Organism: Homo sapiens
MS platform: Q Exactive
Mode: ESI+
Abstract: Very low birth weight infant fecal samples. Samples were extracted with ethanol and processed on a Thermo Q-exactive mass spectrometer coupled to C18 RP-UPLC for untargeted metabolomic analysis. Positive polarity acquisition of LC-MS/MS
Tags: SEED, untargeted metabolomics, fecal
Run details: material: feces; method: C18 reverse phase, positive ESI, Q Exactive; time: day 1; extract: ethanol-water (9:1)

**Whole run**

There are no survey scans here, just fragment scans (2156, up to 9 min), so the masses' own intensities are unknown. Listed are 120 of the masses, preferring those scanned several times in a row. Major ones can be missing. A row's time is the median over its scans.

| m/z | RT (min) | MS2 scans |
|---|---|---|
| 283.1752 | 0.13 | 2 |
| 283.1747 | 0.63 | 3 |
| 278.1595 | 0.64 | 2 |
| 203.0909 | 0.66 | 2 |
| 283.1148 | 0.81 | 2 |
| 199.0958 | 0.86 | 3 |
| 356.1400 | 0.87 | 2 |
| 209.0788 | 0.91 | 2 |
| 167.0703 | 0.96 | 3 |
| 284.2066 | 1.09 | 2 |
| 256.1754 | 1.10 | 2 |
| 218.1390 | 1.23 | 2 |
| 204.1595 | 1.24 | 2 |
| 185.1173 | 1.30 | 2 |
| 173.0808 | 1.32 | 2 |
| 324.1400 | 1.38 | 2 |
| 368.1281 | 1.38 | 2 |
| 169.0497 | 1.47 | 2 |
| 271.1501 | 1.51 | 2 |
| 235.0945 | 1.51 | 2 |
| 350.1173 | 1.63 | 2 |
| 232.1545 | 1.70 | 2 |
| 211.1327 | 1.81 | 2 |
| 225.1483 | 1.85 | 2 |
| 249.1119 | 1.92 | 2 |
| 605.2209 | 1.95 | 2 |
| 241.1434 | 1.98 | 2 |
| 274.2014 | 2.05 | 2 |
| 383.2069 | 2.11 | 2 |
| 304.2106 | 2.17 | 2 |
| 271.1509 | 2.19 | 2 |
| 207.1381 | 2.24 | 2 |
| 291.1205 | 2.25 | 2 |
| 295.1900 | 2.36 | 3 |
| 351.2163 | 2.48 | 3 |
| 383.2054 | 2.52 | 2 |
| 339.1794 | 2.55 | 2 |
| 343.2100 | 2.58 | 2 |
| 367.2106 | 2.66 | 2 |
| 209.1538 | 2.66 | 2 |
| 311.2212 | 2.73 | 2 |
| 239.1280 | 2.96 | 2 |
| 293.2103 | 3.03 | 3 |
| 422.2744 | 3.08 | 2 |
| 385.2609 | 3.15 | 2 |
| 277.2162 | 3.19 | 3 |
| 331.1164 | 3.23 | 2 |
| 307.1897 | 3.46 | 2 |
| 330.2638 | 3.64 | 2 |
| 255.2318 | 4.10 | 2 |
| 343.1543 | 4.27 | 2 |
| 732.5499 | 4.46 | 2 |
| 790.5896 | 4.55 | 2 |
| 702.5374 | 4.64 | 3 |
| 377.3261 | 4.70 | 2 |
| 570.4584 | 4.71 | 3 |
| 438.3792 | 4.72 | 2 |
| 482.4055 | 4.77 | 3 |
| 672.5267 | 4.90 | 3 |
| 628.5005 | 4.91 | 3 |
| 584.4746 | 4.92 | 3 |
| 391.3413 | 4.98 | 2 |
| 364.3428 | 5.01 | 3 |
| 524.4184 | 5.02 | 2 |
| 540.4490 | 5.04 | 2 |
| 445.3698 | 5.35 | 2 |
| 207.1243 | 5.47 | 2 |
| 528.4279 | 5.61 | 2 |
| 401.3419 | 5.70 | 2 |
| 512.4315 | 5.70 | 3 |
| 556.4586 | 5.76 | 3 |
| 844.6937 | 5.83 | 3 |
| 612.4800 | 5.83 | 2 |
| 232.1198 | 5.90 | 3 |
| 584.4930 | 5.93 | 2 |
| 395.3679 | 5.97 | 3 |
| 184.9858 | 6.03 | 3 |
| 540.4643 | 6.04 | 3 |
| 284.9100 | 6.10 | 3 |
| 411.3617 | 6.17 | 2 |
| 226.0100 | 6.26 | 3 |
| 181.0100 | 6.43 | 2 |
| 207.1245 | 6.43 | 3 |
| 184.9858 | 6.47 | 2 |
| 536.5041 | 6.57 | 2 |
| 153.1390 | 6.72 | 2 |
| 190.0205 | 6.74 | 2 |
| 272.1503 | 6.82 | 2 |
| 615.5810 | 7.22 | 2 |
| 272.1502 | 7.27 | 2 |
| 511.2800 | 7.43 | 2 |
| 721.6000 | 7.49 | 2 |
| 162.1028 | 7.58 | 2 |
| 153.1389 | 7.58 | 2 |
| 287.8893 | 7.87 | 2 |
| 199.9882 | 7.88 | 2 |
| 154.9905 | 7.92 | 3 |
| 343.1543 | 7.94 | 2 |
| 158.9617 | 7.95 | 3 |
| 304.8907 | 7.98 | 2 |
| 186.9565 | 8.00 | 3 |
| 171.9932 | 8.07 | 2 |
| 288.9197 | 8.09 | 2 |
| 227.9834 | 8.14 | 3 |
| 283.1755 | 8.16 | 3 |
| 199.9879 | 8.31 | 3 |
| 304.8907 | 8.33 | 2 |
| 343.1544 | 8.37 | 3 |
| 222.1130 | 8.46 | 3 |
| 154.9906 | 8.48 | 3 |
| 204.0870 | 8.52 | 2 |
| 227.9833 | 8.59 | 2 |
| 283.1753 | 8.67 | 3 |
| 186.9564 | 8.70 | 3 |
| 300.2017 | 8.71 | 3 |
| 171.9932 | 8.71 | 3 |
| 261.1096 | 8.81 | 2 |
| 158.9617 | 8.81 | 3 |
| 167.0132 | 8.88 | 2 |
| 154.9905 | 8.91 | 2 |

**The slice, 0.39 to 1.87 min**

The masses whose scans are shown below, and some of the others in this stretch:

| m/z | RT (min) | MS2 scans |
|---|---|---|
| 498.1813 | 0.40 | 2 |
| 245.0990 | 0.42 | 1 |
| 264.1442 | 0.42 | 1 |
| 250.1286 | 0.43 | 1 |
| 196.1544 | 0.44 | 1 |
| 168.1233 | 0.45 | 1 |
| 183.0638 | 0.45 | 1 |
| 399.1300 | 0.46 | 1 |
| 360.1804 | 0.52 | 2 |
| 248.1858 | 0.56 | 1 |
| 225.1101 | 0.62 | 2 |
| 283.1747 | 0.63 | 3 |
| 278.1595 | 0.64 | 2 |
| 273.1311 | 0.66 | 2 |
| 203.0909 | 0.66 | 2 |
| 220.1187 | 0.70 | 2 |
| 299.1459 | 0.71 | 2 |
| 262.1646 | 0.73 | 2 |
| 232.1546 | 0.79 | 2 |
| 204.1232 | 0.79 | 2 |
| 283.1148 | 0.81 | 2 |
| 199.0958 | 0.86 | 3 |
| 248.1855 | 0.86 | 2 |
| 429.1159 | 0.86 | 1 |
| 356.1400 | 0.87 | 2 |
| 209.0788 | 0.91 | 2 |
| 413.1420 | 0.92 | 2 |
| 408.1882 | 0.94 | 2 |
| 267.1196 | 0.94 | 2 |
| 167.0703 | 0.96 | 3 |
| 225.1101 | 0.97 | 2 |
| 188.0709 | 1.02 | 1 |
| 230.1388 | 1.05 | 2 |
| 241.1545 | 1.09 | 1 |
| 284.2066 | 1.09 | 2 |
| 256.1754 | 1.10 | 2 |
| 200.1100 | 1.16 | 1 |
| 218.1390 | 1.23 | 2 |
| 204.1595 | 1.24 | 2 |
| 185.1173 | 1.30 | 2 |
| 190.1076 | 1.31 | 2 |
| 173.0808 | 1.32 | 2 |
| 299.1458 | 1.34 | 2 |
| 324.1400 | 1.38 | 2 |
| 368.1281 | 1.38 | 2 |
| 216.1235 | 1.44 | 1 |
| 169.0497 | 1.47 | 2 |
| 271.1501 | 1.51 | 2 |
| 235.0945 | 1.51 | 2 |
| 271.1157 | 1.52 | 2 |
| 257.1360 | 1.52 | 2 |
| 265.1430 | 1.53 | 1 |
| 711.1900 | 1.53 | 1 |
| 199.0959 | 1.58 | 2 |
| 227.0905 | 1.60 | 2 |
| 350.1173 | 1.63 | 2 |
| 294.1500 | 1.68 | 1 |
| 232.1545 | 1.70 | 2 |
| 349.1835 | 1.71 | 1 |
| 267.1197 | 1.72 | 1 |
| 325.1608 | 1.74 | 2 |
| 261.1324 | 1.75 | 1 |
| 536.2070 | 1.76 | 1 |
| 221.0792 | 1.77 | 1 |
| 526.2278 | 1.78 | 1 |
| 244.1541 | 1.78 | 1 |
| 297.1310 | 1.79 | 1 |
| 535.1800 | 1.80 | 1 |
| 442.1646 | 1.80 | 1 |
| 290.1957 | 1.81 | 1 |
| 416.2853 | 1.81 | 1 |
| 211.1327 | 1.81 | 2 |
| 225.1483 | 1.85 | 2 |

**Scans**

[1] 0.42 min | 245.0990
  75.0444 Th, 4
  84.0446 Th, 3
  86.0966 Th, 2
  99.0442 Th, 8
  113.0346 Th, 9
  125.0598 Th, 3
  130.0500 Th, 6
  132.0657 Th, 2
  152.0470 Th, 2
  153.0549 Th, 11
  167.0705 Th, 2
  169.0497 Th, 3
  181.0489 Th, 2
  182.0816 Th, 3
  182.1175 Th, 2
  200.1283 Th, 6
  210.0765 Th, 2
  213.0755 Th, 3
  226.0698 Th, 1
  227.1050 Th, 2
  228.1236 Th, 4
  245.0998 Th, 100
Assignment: Fragments with one fitting formula: 113.0346 C4H5N2O2+, 75.0444 C3H7O2+. No confident formula. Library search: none.

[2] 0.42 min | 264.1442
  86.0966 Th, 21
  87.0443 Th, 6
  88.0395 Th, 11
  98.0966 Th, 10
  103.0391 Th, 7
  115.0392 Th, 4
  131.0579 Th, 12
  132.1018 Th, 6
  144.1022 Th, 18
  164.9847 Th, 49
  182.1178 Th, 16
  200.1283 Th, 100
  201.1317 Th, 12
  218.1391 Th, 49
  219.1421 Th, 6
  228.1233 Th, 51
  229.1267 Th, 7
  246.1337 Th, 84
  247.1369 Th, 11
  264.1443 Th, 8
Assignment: C11H22NO6+; most likely C11H21NO6 as [M+H]+. No structure assigned. (p = 0.97). Class: Carboxylic acids and derivatives.
Chance of each structure for C11H21NO6 [M+H]+: CC(C)CC(NCC(=O)C(O)C(O)CO)C(=O)O: 19%; CC(C)CC(NCC1(O)OCC(O)C1O)C(=O)O (in silico): 6%; none of these: 75%
Peaks: 86.0966 C5H12N+; 87.0443 C4H7O2+; 88.0395 C3H6NO2+; 98.0966 C6H12N+; 103.0391 C4H7O3+; 115.0392 C5H7O3+; 132.1018 C6H14NO2+; 144.1022 C7H14NO2+; 182.1178 C10H16NO2+; 200.1283 C10H18NO3+ (CH2O2 + H2O lost); 218.1391 C10H20NO4+ (CH2O2 lost); 228.1233 C11H18NO4+ (2 H2O lost); 246.1337 C11H20NO5+ (H2O lost); 264.1443 precursor

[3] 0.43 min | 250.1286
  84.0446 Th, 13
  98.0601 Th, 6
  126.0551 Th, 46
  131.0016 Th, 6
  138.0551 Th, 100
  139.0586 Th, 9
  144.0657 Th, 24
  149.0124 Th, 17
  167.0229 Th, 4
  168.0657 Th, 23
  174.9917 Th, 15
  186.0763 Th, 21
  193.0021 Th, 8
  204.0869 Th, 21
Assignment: Tentatively CCOC1OC(CO)C(O)C(O)C1NC(C)=O (C10H19NO6, [M+H]+). (p = 0.63). Class: Organooxygen compounds.
Chance of each structure for C10H19NO6 [M+H]+: CCOC1OC(CO)C(O)C(O)C1NC(C)=O: 63%; none of these: 37%
Peaks: 84.0446 C4H6NO+; 98.0601 C5H8NO+; 126.0551 C6H8NO2+; 138.0551 C7H8NO2+; 144.0657 C6H10NO3+; 168.0657 C8H10NO3+; 186.0763 C8H12NO4+; 204.0869 C8H14NO5+ (C2H6O lost)

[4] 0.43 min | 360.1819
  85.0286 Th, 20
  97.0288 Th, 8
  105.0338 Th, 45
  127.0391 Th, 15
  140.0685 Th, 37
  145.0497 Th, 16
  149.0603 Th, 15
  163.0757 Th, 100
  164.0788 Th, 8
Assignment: Ion formula probably C20H26NO5+. (p = 0.84).
Peaks: 85.0286 C4H5O2+; 97.0288 C5H5O2+; 105.0338 C7H5O+; 127.0391 C6H7O3+; 145.0497 C6H9O4+; 149.0603 C9H9O2+; 163.0757 C10H11O2+

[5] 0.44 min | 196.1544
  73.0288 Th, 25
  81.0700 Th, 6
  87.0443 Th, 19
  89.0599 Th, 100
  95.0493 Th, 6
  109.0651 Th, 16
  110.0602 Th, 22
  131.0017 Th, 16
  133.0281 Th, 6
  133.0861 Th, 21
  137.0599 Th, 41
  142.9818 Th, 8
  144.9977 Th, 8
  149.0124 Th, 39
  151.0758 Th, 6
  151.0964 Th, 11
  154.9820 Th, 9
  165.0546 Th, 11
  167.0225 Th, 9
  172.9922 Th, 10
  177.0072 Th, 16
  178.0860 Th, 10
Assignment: Tentatively 2-[2-(2-Ethoxyethoxy)ethoxy]ethanol, CCOCCOCCOCCO (C8H18O4, [M+NH4]+). (p = 0.52).
Chance of each structure for C8H18O4 [M+NH4]+: 2-[2-(2-Ethoxyethoxy)ethoxy]ethanol, CCOCCOCCOCCO: 52%; none of these: 48%
Peaks: 73.0288 C3H5O2+; 81.0700 C6H9+; 87.0443 C4H7O2+; 89.0599 C4H9O2+; 95.0493 C6H7O+; 133.0861 C6H13O3+; 151.0964 C6H15O4+ (C2H7N lost)

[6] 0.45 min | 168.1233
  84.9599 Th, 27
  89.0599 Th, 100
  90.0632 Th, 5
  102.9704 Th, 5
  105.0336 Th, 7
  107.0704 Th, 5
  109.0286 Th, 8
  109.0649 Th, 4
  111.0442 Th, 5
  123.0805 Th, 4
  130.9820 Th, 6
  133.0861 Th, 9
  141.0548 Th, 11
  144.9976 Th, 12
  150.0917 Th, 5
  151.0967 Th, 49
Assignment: Tentatively Triethylene glycol, OCCOCCOCCO (C6H14O4, [M+NH4]+). (p = 0.69).
Chance of each structure for C6H14O4 [M+NH4]+: Triethylene glycol, OCCOCCOCCO: 69%; none of these: 31%
Peaks: 89.0599 C4H9O2+; 107.0704 C4H11O3+ (C2H7NO lost); 133.0861 C6H13O3+ (H2O + NH3 lost); 151.0967 C6H15O4+ (NH3 lost)

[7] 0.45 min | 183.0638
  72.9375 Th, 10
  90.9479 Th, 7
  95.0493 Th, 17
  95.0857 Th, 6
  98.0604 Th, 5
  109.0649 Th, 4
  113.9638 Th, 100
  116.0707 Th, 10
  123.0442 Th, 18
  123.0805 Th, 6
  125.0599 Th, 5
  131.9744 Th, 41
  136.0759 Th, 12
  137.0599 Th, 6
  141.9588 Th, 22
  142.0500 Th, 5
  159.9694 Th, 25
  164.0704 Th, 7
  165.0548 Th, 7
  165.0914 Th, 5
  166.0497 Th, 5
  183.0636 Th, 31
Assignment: Ion formula probably C7H12NaO4+. Another ion of the same compound would help confirm this. Much of the strong signal is not assigned to this ion.

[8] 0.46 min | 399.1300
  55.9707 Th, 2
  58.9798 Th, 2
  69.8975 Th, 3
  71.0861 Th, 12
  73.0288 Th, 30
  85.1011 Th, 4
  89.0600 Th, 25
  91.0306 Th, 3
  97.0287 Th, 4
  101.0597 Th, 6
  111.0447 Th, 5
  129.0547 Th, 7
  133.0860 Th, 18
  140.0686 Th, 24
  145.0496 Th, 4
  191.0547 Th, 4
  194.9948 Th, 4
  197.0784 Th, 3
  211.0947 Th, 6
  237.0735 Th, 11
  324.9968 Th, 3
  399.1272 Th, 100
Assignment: Fragments with one fitting formula: 111.0447 C6H7O2+, 97.0287 C5H5O2+, 89.0600 C4H9O2+, 85.1011 C6H13+, 73.0288 C3H5O2+, 71.0861 C5H11+. No confident formula. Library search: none.

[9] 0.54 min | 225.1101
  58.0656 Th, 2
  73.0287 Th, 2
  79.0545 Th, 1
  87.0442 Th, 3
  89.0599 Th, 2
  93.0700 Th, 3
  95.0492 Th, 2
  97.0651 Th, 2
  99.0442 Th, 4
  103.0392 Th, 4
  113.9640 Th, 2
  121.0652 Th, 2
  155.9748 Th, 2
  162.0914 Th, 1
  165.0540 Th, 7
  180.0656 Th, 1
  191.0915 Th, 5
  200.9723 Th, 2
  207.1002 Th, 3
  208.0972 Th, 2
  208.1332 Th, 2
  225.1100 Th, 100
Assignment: Mass differences fit H2O to 207.1002. Fragments with one fitting formula: 103.0392 C4H7O3+, 97.0651 C6H9O+, 89.0599 C4H9O2+, 87.0442 C4H7O2+, 73.0287 C3H5O2+, 58.0656 C3H8N+. No confident formula. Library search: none.

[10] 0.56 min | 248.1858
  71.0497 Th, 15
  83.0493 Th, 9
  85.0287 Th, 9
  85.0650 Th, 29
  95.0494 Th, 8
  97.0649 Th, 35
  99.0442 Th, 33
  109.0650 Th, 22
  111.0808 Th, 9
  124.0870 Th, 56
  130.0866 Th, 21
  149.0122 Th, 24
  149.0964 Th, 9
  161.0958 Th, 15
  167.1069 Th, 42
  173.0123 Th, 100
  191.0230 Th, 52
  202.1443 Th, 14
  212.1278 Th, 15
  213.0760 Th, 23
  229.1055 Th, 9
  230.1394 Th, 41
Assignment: Ion formula C12H26NO4+; adduct and structure open. A better scan would help confirm this.

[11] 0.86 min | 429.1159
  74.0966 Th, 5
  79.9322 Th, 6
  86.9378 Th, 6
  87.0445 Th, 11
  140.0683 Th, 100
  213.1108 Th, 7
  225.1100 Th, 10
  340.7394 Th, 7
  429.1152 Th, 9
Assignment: Ion formula C17H26KO10+; adduct and structure open. Another ion of the same compound would help confirm this. Much of the strong signal is not assigned to this ion.

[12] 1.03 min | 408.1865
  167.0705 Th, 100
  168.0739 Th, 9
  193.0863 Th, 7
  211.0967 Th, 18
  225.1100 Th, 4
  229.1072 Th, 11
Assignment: [M+NH4]+ of C17H26O10; a weak lead is COc1cc(CC(O)CO)cc(OC)c1OC1OC(CO)C(O)C(O)C1O or something close to it. (p = 0.53).
Peaks: 167.0705 C9H11O3+; 193.0863 C11H13O3+; 211.0967 C11H15O4+; 229.1072 C11H17O5+

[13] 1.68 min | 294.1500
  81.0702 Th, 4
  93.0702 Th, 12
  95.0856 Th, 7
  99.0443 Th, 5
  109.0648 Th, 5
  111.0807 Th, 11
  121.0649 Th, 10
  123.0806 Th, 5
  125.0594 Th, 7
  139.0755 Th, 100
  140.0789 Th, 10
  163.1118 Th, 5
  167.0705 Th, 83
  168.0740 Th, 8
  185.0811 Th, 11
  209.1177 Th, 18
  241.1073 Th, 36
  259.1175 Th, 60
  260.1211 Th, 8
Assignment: Fragments with one fitting formula: 95.0856 C7H11+, 93.0702 C7H9+. No confident formula. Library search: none.

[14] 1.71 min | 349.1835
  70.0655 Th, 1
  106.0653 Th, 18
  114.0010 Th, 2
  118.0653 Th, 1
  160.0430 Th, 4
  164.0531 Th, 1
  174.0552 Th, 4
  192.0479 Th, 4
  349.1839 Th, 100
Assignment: Ion formula C14H30NaO8+; adduct and structure open. Another ion of the same compound would help confirm this.

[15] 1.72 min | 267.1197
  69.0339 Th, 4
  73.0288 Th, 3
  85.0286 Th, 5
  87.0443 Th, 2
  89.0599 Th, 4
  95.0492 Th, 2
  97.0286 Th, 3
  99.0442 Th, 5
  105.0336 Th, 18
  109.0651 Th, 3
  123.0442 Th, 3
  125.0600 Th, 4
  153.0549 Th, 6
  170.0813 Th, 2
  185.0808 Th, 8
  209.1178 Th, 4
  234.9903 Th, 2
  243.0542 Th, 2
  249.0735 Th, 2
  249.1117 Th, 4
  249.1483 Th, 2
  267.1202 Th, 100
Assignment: Ion formula probably C12H20NaO5+. A better scan would help confirm this. (p = 0.69).
Peaks: 69.0339 C4H5O+; 73.0288 C3H5O2+; 85.0286 C4H5O2+; 87.0443 C4H7O2+; 89.0599 C4H9O2+; 95.0492 C6H7O+; 97.0286 C5H5O2+; 99.0442 C5H7O2+; 105.0336 C7H5O+; 109.0651 C7H9O+; 123.0442 C7H7O2+; 125.0600 C7H9O2+; 153.0549 C8H9O3+; 185.0808 C9H13O4+ (C3H7NaO lost); 209.1178 C12H17O3+; 267.1202 precursor

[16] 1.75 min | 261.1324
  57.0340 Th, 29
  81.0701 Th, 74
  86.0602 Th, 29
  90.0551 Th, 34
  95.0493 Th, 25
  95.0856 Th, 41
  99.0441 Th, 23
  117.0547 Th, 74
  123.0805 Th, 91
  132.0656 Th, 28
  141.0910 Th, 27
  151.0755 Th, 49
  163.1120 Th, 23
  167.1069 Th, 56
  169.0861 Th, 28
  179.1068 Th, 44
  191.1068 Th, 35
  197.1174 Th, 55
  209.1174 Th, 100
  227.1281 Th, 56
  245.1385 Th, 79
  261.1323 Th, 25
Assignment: Ion formula probably C12H21O6+. (p = 0.65).
Peaks: 57.0340 C3H5O+; 81.0701 C6H9+; 95.0493 C6H7O+; 95.0856 C7H11+; 99.0441 C5H7O2+; 117.0547 C5H9O3+; 123.0805 C8H11O+; 141.0910 C8H13O2+; 151.0755 C9H11O2+; 163.1120 C11H15O+; 167.1069 C10H15O2+ (C2H6O4 lost); 169.0861 C9H13O3+ (C3H8O3 lost); 179.1068 C11H15O2+; 197.1174 C11H17O3+ (CH2O2 + H2O lost); 261.1323 precursor

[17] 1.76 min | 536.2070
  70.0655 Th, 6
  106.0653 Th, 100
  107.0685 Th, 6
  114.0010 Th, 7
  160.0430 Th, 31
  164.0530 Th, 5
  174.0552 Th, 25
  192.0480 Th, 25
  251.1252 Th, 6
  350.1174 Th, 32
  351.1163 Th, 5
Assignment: C25H34N3O8S+; most likely C25H33N3O8S as [M+H]+. No structure assigned. (p = 0.73). Class: Peptidomimetics.
Peaks: 70.0655 C4H8N+; 106.0653 C7H8N+; 114.0010 C4H4NOS+; 160.0430 C6H10NO2S+; 164.0530 C9H10NS+; 174.0552 C10H8NO2+; 192.0480 C10H10NOS+; 251.1252 C9H19N2O6+; 350.1174 C16H20N3O4S+

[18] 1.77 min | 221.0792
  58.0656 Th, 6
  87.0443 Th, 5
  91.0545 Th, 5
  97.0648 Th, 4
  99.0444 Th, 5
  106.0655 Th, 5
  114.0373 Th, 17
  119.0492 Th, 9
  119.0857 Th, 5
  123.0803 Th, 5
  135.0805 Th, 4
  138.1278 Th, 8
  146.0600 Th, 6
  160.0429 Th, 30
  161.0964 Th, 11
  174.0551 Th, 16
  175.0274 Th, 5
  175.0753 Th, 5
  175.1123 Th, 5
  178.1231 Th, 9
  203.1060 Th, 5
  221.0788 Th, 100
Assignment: Ion formula probably C10H14NaO4+. A better scan would help confirm this.

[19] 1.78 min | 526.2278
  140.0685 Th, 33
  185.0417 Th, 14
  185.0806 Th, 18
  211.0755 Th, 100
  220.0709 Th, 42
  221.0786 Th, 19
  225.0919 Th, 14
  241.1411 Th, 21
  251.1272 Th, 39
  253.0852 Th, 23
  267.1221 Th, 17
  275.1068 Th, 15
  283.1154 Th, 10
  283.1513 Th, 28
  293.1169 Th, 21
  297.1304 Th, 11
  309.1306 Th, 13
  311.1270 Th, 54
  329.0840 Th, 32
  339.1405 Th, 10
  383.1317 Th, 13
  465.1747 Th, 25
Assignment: Ion formula probably C25H36NO11+. A better scan would help confirm this.

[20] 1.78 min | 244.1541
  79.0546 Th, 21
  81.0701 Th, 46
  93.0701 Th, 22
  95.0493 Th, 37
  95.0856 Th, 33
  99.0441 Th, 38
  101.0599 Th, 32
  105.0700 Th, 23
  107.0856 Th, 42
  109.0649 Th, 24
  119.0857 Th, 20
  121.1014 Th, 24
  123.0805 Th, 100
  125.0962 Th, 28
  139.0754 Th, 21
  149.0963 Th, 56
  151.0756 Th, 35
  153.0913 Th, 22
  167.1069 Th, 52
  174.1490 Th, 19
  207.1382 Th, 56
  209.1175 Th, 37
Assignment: C12H22NO4+; most likely C12H18O4 as [M+NH4]+. No structure assigned. (p = 0.81).
Peaks: 79.0546 C6H7+; 81.0701 C6H9+; 93.0701 C7H9+; 95.0493 C6H7O+; 95.0856 C7H11+; 99.0441 C5H7O2+; 101.0599 C5H9O2+; 105.0700 C8H9+; 107.0856 C8H11+; 109.0649 C7H9O+; 119.0857 C9H11+; 121.1014 C9H13+; 123.0805 C8H11O+; 125.0962 C8H13O+; 139.0754 C8H11O2+; 149.0963 C10H13O+; 151.0756 C9H11O2+; 153.0913 C9H13O2+ (C3H9NO2 lost); 167.1069 C10H15O2+ (C2H7NO2 lost); 174.1490 C9H20NO2+ (C3H2O2 lost); 209.1175 C12H17O3+ (H2O + NH3 lost)

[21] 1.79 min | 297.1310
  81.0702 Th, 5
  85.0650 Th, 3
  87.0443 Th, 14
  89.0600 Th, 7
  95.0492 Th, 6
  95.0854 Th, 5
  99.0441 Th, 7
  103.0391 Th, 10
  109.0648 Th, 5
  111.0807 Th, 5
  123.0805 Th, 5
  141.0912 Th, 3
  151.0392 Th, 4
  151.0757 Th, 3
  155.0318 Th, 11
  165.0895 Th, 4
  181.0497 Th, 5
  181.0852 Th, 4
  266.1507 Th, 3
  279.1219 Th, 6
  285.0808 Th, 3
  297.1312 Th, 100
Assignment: C13H22NaO6+; most likely C13H22O6 as [M+Na]+. No structure assigned. (p = 0.74).
Peaks: 81.0702 C6H9+; 85.0650 C5H9O+; 87.0443 C4H7O2+; 89.0600 C4H9O2+; 95.0492 C6H7O+; 95.0854 C7H11+; 99.0441 C5H7O2+; 103.0391 C4H7O3+; 109.0648 C7H9O+; 111.0807 C7H11O+; 123.0805 C8H11O+; 141.0912 C8H13O2+; 151.0392 C8H7O3+; 151.0757 C9H11O2+; 155.0318 C5H8NaO4+; 165.0895 C8H14NaO2+; 181.0852 C10H13O3+; 279.1219 C13H20NaO5+ (H2O lost); 297.1312 precursor

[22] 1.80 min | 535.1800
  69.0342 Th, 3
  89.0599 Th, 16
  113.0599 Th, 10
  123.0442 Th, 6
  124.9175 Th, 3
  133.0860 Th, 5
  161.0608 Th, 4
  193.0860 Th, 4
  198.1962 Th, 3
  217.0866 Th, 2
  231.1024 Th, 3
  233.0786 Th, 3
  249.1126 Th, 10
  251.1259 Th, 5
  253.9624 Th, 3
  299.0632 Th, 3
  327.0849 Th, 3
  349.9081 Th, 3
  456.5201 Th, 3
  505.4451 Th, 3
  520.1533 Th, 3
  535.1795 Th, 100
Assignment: Ion formula probably C24H32NaO12+. A better scan would help confirm this. (p = 0.69).
Peaks: 69.0342 C4H5O+; 89.0599 C4H9O2+; 113.0599 C6H9O2+; 123.0442 C7H7O2+; 133.0860 C6H13O3+; 161.0608 C10H9O2+; 193.0860 C11H13O3+; 217.0866 C13H13O3+; 231.1024 C14H15O3+; 233.0786 C11H14NaO4+; 249.1126 C14H17O4+; 251.1259 C12H20NaO4+; 327.0849 C16H16NaO6+; 520.1533 C23H29NaO12+•; 535.1795 precursor

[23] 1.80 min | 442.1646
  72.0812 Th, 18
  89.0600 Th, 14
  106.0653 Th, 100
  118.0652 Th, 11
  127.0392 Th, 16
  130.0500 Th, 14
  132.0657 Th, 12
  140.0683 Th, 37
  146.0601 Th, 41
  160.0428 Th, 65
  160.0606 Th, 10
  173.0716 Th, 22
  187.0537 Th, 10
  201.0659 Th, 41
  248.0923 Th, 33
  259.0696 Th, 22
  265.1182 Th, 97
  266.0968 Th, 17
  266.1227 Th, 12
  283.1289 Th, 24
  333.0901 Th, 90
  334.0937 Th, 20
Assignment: C19H28N3O7S+; most likely C19H27N3O7S as [M+H]+. No structure assigned. (p = 0.98).
Chance of each structure for C19H27N3O7S [M+H]+: CC1(C)SC(C(NC(=O)C(N)c2ccccc2)C(=O)OCC(O)CO)NC1C(=O)O (in silico): 17%; CC1(C)SC(C(NC(=O)C(N)c2ccccc2)C(=O)O)NC1C(=O)OCC(O)CO (in silico): 3%; none of these: 80%
Peaks: 72.0812 C4H10N+; 89.0600 C4H9O2+; 106.0653 C7H8N+; 118.0652 C8H8N+; 127.0392 C6H7O3+; 130.0500 C5H8NO3+; 132.0657 C5H10NO3+; 146.0601 C9H8NO+; 160.0428 C6H10NO2S+; 160.0606 C6H10NO4+; 173.0716 C10H9N2O+; 201.0659 C11H9N2O2+; 248.0923 C13H14NO4+; 259.0696 C10H13NO7+•; 265.1182 C13H17N2O4+; 266.0968 C12H16N3O2S+; 283.1289 C13H19N2O5+; 333.0901 C16H17N2O4S+

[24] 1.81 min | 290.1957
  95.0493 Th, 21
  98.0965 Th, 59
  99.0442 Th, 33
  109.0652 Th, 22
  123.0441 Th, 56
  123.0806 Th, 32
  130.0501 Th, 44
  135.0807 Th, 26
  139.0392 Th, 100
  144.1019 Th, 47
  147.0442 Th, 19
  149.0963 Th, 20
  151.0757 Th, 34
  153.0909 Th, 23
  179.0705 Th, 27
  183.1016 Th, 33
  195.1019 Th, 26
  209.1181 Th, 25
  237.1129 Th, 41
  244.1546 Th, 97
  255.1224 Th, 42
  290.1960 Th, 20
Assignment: Ion formula probably C14H28NO5+. Another ion of the same compound would help confirm this. (p = 0.83).
Peaks: 95.0493 C6H7O+; 98.0965 C6H12N+; 99.0442 C5H7O2+; 109.0652 C7H9O+; 123.0441 C7H7O2+; 123.0806 C8H11O+; 130.0501 C5H8NO3+; 135.0807 C9H11O+; 139.0392 C7H7O3+; 144.1019 C7H14NO2+; 147.0442 C9H7O2+; 149.0963 C10H13O+; 151.0757 C9H11O2+; 153.0909 C9H13O2+; 195.1019 C11H15O3+; 209.1181 C12H17O3+; 244.1546 C12H22NO4+ (C2H6O lost); 290.1960 precursor

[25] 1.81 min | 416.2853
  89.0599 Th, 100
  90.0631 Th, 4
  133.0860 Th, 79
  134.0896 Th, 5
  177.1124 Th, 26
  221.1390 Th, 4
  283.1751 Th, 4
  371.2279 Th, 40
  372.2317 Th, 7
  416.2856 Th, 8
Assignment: C18H42NO9+; most likely C18H38O9 as [M+NH4]+. No structure assigned. (p = 0.84). Class: Organooxygen compounds.
Chance of each structure for C18H38O9 [M+NH4]+: 3,6,9,12,15,18,21,24-octaoxahexacosan-1-ol, CCOCCOCCOCCOCCOCCOCCOCCOCCO: 41%; none of these: 59%
Peaks: 89.0599 C4H9O2+; 133.0860 C6H13O3+; 177.1124 C8H17O4+; 221.1390 C10H21O5+; 283.1751 C12H27O7+; 371.2279 C16H35O9+ (C2H7N lost); 416.2856 precursor

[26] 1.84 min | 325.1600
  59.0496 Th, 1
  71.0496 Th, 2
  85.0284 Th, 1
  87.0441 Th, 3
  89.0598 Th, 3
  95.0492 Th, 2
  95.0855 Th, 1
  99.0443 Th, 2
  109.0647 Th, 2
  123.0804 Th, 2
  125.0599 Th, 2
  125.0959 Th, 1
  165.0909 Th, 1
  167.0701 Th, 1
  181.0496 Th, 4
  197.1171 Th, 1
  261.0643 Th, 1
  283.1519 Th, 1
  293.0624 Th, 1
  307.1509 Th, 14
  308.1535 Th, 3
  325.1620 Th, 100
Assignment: Formula C12H24N2O8 ([M+H]+), rings plus double bonds: 2. No structure assigned.
Peaks: 59.0496 C3H7O+; 71.0496 C4H7O+; 85.0284 C4H5O2+; 87.0441 C4H7O2+; 89.0598 C4H9O2+; 95.0492 C6H7O+; 95.0855 C7H11+; 99.0443 C5H7O2+; 109.0647 C7H9O+; 123.0804 C8H11O+; 125.0599 C7H9O2+; 125.0959 C8H13O+; 165.0909 C10H13O2+; 167.0701 C9H11O3+; 181.0496 C9H9O4+; 197.1171 C11H17O3+; 283.1519 C10H23N2O7+ (C2H2O lost); 307.1509 C12H23N2O7+ (H2O lost); 325.1620 precursor

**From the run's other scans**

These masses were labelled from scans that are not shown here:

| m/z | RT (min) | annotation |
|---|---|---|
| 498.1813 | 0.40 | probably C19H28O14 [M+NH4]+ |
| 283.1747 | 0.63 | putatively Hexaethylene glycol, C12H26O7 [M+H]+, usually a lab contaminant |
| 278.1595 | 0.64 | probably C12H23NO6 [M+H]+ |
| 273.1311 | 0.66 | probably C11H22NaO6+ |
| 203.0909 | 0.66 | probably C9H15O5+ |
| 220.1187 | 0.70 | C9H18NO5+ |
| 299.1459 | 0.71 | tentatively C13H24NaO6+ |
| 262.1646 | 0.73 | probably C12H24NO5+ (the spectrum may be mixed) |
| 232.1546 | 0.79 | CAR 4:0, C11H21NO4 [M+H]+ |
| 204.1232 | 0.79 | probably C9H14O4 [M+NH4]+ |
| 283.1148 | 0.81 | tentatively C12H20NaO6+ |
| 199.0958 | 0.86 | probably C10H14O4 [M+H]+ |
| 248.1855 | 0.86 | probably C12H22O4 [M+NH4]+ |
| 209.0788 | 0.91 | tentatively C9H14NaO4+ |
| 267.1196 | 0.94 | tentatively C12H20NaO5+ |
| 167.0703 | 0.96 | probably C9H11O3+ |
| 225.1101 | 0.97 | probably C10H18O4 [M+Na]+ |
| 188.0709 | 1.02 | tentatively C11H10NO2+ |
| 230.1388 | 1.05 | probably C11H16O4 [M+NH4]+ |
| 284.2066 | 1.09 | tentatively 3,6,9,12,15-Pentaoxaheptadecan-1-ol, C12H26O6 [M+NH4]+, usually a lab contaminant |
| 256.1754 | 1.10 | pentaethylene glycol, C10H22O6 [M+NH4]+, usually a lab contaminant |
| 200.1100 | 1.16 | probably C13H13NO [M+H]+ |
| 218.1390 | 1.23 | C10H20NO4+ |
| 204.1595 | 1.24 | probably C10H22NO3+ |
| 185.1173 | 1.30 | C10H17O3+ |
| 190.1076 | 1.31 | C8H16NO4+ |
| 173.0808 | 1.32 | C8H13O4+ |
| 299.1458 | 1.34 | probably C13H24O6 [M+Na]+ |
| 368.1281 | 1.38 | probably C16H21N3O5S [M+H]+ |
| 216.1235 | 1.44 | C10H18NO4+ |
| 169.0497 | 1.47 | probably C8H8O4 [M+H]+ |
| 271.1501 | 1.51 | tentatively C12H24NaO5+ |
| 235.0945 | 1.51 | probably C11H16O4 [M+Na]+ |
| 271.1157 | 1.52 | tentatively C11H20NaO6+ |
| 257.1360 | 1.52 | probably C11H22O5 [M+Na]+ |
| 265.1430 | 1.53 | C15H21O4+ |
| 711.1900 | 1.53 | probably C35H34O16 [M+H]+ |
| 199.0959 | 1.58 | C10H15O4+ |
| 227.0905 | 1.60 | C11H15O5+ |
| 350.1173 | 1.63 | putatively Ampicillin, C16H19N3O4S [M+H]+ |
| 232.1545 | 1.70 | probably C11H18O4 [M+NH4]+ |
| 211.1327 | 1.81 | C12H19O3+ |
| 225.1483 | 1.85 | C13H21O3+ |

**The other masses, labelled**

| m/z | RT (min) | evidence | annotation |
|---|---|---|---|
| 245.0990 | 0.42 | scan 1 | unassigned |
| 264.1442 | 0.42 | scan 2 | probably C11H21NO6 [M+H]+ |
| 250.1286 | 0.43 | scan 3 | tentatively CCOC1OC(CO)C(O)C(O)C1NC(C)=O, C10H19NO6 [M+H]+ |
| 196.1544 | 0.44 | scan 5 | tentatively 2-[2-(2-Ethoxyethoxy)ethoxy]ethanol, C8H18O4 [M+NH4]+, usually a lab contaminant |
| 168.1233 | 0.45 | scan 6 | tentatively Triethylene glycol, C6H14O4 [M+NH4]+, usually a lab contaminant |
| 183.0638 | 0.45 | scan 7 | tentatively C7H12NaO4+ (the spectrum may be mixed) |
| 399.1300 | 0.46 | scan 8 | unassigned |
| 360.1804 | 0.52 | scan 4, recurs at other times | tentatively C20H26NO5+ (perhaps background, or a peak's tail) |
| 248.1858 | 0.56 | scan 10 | probably C12H26NO4+ |
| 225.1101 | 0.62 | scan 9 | unassigned |
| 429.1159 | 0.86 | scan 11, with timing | probably [M+K]+ of the molecule that gives 408.1882 (tentatively COc1cc(CC(O)CO)cc(OC)c1OC1OC(CO)C(O)C(O)C1O or an isomer) |
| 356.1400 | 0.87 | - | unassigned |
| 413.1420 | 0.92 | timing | probably [M+Na]+ of the molecule that gives 408.1882 (tentatively COc1cc(CC(O)CO)cc(OC)c1OC1OC(CO)C(O)C(O)C1O or an isomer) |
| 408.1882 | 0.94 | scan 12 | tentatively COc1cc(CC(O)CO)cc(OC)c1OC1OC(CO)C(O)C(O)C1O or an isomer, C17H26O10 [M+NH4]+ |
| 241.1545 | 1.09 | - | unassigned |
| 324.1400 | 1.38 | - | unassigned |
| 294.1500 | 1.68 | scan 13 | unassigned |
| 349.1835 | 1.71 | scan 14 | probably C14H30NaO8+ |
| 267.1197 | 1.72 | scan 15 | tentatively C12H20NaO5+ |
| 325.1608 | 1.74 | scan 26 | probably C12H24N2O8 [M+H]+ |
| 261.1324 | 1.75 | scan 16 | tentatively C12H21O6+ |
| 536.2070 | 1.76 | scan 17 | probably C25H33N3O8S [M+H]+ |
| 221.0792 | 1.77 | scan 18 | tentatively C10H14NaO4+ |
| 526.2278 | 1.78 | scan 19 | tentatively C25H36NO11+ |
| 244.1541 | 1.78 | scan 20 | probably C12H18O4 [M+NH4]+ |
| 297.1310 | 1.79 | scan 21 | probably C13H22O6 [M+Na]+ |
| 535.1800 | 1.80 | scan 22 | tentatively C24H32NaO12+ |
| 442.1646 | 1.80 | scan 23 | probably C19H27N3O7S [M+H]+ |
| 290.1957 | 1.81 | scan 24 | tentatively C14H28NO5+ |
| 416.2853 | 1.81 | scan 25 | probably C18H38O9 [M+NH4]+, in a PEG-type series, so probably a contaminant |

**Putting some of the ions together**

- At 0.94 min, 3 masses probably come from one molecule, tentatively COc1cc(CC(O)CO)cc(OC)c1OC1OC(CO)C(O)C(O)C1O or an isomer (C17H26O10): 408.1882 [M+NH4]+, 413.1420 [M+Na]+ and 429.1159 [M+K]+.